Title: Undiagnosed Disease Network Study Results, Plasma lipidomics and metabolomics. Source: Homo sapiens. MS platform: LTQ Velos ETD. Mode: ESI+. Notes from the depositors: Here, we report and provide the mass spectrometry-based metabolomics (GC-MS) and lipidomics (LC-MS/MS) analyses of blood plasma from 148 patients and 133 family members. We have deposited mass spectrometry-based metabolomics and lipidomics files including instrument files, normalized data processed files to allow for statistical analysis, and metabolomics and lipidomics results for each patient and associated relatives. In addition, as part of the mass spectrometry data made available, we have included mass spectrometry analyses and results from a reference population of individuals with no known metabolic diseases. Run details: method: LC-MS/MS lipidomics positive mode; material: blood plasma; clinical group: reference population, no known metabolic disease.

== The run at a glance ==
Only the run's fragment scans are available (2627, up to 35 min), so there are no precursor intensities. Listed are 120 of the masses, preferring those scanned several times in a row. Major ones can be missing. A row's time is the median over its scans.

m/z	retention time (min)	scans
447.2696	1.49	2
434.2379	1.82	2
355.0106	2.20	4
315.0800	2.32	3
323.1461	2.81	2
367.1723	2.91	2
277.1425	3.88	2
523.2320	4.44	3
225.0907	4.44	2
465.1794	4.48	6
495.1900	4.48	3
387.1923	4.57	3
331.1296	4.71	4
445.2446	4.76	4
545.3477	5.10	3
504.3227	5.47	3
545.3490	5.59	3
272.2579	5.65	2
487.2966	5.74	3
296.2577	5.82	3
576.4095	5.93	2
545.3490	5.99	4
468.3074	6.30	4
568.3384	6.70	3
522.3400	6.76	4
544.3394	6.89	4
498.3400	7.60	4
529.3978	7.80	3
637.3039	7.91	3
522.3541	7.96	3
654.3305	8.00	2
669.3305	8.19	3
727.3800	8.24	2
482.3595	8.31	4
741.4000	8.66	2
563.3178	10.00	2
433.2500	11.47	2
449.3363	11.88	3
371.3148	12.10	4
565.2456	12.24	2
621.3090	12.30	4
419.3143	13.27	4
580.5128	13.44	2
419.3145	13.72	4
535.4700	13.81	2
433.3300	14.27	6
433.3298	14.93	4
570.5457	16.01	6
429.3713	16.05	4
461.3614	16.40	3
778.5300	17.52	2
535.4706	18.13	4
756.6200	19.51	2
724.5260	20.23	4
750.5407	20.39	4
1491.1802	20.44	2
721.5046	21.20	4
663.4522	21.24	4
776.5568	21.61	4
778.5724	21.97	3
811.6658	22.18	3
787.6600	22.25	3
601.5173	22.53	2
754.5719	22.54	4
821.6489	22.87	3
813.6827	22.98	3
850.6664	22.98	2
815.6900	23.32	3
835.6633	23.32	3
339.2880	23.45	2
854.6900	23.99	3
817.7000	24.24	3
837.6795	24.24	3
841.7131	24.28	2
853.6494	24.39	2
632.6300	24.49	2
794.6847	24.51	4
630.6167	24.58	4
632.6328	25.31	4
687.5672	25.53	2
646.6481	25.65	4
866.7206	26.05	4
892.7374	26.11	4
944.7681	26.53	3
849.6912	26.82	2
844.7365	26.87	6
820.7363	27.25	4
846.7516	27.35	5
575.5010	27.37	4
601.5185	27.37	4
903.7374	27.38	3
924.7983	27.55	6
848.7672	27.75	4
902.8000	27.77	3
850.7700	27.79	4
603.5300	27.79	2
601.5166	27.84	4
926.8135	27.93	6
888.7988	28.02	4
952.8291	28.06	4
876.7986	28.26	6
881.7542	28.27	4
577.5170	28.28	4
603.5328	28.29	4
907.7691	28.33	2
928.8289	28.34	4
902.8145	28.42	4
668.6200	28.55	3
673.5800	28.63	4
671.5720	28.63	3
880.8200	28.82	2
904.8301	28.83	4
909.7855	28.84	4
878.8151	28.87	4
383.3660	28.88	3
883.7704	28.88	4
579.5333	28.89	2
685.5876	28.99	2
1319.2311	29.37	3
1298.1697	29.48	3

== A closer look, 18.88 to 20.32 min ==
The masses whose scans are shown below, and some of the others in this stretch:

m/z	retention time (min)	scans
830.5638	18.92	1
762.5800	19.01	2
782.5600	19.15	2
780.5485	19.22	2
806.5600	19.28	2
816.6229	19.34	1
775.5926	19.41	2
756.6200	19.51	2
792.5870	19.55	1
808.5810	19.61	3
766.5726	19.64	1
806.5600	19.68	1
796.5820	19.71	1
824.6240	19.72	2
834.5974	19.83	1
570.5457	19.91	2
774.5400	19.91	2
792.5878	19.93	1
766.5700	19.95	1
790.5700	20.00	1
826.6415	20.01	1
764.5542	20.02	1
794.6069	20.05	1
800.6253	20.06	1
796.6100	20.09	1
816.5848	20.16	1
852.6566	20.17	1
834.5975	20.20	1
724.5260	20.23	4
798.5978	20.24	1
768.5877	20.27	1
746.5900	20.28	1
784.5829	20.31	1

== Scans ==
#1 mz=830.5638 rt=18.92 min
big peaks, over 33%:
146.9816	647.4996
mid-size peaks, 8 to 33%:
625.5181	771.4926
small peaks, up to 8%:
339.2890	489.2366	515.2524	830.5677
Likely formula C46H82NO8P ([M+Na]+, ion C46H82NNaO8P+). Class: Glycerophospholipids.
Peaks:
  146.9816 C2H5NaO4P+
  771.4926 C43H73NaO8P+ loss of C3H9N
  830.5677 precursor

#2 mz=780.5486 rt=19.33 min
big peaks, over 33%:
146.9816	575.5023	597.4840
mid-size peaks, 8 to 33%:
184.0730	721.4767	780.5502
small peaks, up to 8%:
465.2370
Likely formula C42H80NO8P ([M+Na]+, ion C42H80NNaO8P+). Class: Glycerophospholipids.
Peaks:
  146.9816 C2H5NaO4P+
  465.2370 C23H39NaO6P+
  721.4767 C39H71NaO8P+ loss of C3H9N
  780.5502 precursor

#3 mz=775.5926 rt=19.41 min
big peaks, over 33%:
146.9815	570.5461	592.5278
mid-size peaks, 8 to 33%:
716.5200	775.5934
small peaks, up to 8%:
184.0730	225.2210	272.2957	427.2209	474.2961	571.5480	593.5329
Tentative composition C42H84N2O8P+. This scan alone may not settle the call.
Peaks:
  474.2961 C24H45NO6P+
  570.5461 C35H72NO4+
  592.5278 C37H70NO4+ loss of C5H14NO4P
  716.5200 C39H75NO8P+ loss of C3H9N
  775.5934 precursor

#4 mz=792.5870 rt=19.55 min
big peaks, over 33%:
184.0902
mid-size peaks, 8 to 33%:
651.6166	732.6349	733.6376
Tentative composition C46H83NO7P+. This scan alone may not settle the call.

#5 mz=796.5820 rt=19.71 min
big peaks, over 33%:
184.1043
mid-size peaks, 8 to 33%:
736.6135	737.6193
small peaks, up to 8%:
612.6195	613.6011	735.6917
Tentative composition C45H83NO8P+. This scan alone may not settle the call. Much of the strong signal is not assigned to this ion.

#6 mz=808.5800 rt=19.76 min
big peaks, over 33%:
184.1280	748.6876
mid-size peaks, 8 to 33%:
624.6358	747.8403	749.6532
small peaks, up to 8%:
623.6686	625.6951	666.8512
Tentative composition C44H84NNaO8P+. Much of the strong signal is not assigned to this ion.

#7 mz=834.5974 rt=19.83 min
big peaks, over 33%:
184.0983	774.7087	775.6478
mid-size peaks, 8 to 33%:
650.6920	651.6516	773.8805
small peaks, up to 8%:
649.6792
Tentative composition C48H85NO8P+. This scan alone may not settle the call. Much of the strong signal is not assigned to this ion.

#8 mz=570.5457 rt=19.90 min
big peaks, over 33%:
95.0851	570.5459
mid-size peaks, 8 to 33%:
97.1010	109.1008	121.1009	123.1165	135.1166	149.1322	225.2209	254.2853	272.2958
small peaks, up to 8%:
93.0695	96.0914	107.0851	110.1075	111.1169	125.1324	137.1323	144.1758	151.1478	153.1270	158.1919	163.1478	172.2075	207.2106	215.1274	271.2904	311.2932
Small ions: 163.1478 C12H19+, 153.1270 C10H17O+, 151.1478 C11H19+, 149.1322 C11H17+, 137.1323 C10H17+, 135.1166 C10H15+, 125.1324 C9H17+, 123.1165 C9H15+, 121.1009 C9H13+, 111.1169 C8H15+, 109.1008 C8H13+, 107.0851 C8H11+, 97.1010 C7H13+, 95.0851 C7H11+, 93.0695 C7H9+.

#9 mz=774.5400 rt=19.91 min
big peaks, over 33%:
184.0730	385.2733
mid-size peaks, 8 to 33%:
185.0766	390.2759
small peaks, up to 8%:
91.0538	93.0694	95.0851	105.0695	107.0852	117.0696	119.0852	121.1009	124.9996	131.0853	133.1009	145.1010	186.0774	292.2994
Ion formula C45H77NO7P+; adduct and structure open. Class: Glycerophospholipids.
Peaks:
  184.0730 C5H15NO4P+
  292.2994 C20H38N+
  385.2733 C25H37O3+
  390.2759 C20H41NO4P+

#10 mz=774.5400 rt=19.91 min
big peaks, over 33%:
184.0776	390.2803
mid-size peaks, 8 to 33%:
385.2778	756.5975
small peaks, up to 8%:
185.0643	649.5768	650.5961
Ion formula C45H77NO7P+; adduct and structure open. This scan alone may not settle the call.

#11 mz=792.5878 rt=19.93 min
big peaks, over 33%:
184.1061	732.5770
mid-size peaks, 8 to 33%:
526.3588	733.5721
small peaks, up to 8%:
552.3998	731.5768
Tentative composition C46H83NO7P+. This scan alone may not settle the call. Much of the strong signal is not assigned to this ion.

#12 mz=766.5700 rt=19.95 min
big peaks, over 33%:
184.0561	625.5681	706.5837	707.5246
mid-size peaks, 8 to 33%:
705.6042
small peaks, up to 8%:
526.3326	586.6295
Tentative composition C44H81NO7P+. This scan alone may not settle the call.

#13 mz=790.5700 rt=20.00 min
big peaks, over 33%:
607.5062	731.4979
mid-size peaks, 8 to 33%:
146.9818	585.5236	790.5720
Likely formula C44H82NO7P ([M+Na]+, ion C44H82NNaO7P+).
Peaks:
  146.9818 C2H5NaO4P+
  585.5236 C39H69O3+
  731.4979 C41H73NaO7P+ loss of C3H9N
  790.5720 precursor

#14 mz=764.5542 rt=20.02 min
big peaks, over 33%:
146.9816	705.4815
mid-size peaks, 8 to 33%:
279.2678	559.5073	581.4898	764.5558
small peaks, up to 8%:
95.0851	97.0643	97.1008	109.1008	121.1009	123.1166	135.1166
Likely formula C42H80NO7P ([M+Na]+, ion C42H80NNaO7P+). Class: Glycerophospholipids.
Peaks:
  95.0851 C7H11+
  146.9816 C2H5NaO4P+
  279.2678 C19H35O+
  705.4815 C39H71NaO7P+ loss of C3H9N
  764.5558 precursor

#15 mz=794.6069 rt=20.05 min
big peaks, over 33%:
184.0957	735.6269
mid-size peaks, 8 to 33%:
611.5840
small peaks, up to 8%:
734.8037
Tentatively the lipid PC O-38:5 (C46H84NO7P, [M+H]+). This scan alone may not settle the call.
Peaks:
  184.0957 C9H14NO3+

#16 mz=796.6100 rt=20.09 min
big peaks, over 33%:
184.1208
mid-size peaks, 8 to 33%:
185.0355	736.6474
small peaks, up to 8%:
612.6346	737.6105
Tentative composition C46H85NO7P+. The selected precursor is its M+2 isotope peak.

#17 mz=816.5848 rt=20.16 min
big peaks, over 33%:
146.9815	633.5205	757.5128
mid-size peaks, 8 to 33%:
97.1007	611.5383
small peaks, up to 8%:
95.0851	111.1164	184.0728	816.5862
Likely formula C46H84NO7P ([M+Na]+, ion C46H84NNaO7P+). Class: Glycerophospholipids.
Peaks:
  97.1007 C7H13+
  111.1164 C8H15+
  146.9815 C2H5NaO4P+
  757.5128 C43H75NaO7P+ loss of C3H9N
  816.5862 precursor

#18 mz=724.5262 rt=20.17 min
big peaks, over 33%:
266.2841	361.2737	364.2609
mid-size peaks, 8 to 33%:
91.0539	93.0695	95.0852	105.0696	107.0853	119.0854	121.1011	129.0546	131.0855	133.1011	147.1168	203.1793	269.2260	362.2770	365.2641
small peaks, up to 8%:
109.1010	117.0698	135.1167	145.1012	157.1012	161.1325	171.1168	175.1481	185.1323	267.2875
Ion formula C41H75NO7P+; adduct and structure open. Class: Glycerophospholipids.
Peaks:
  91.0539 C7H7+
  93.0695 C7H9+
  95.0852 C7H11+
  105.0696 C8H9+
  107.0853 C8H11+
  109.1010 C8H13+
  117.0698 C9H9+
  119.0854 C9H11+
  121.1011 C9H13+
  129.0546 C6H9O3+
  131.0855 C10H11+
  133.1011 C10H13+
  135.1167 C10H15+
  145.1012 C11H13+
  147.1168 C11H15+
  157.1012 C12H13+
  161.1325 C12H17+
  171.1168 C13H15+
  175.1481 C13H19+
  185.1323 C14H17+
  203.1793 C15H23+
  266.2841 C18H36N+
  269.2260 C20H29+
  361.2737 C23H37O3+
  364.2609 C18H39NO4P+

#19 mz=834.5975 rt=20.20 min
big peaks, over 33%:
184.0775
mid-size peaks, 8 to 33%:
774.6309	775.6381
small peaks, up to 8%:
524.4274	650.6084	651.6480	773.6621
Ion formula C48H85NO8P+; adduct and structure open. Another ion of the same compound would help confirm this.

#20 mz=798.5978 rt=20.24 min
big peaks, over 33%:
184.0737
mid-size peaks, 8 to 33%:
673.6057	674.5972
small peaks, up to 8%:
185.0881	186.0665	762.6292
Tentative composition C45H85NO8P+. Class: Glycerophospholipids.
Peaks:
  184.0737 C5H15NO4P+

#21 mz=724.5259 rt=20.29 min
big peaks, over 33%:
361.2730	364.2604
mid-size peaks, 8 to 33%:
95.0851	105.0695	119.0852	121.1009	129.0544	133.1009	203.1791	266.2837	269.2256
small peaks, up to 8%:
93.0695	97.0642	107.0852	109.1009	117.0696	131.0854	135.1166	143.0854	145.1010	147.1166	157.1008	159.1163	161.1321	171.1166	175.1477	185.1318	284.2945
Ion formula C41H75NO7P+; adduct and structure open. Class: Glycerophospholipids.
Peaks:
  93.0695 C7H9+
  95.0851 C7H11+
  105.0695 C8H9+
  107.0852 C8H11+
  109.1009 C8H13+
  117.0696 C9H9+
  119.0852 C9H11+
  121.1009 C9H13+
  129.0544 C6H9O3+
  131.0854 C10H11+
  133.1009 C10H13+
  135.1166 C10H15+
  145.1010 C11H13+
  147.1166 C11H15+
  157.1008 C12H13+
  171.1166 C13H15+
  203.1791 C15H23+
  266.2837 C18H36N+
  269.2256 C20H29+
  361.2730 C23H37O3+
  364.2604 C18H39NO4P+

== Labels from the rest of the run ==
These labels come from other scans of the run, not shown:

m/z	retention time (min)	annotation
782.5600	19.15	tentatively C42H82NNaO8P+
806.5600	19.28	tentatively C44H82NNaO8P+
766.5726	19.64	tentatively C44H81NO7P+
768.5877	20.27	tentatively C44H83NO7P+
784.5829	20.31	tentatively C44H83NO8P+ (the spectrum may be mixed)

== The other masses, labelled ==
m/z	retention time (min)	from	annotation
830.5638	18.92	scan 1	probably C46H82NO8P [M+Na]+
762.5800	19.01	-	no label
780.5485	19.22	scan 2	probably C42H80NO8P [M+Na]+
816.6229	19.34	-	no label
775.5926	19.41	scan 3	tentatively C42H84N2O8P+
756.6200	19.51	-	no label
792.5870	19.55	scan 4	tentatively C46H83NO7P+
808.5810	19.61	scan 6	tentatively C44H84NNaO8P+ (the spectrum may be mixed)
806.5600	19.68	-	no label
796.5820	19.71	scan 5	tentatively C45H83NO8P+ (the spectrum may be mixed)
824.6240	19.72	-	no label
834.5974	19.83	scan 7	tentatively C48H85NO8P+ (the spectrum may be mixed)
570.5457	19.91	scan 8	no label
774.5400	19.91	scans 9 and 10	C45H77NO7P+
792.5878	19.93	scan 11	tentatively C46H83NO7P+ (the spectrum may be mixed)
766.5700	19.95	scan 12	tentatively C44H81NO7P+
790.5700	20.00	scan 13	probably C44H82NO7P [M+Na]+
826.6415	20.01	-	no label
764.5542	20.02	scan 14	probably C42H80NO7P [M+Na]+
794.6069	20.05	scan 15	tentatively PC O-38:5, C46H84NO7P [M+H]+
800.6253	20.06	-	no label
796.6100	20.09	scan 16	perhaps an isotope peak of C46H85NO7P+
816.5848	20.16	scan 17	probably C46H84NO7P [M+Na]+
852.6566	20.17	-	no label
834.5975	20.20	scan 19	probably C48H85NO8P+
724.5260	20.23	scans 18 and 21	C41H75NO7P+
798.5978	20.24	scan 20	tentatively C45H85NO8P+
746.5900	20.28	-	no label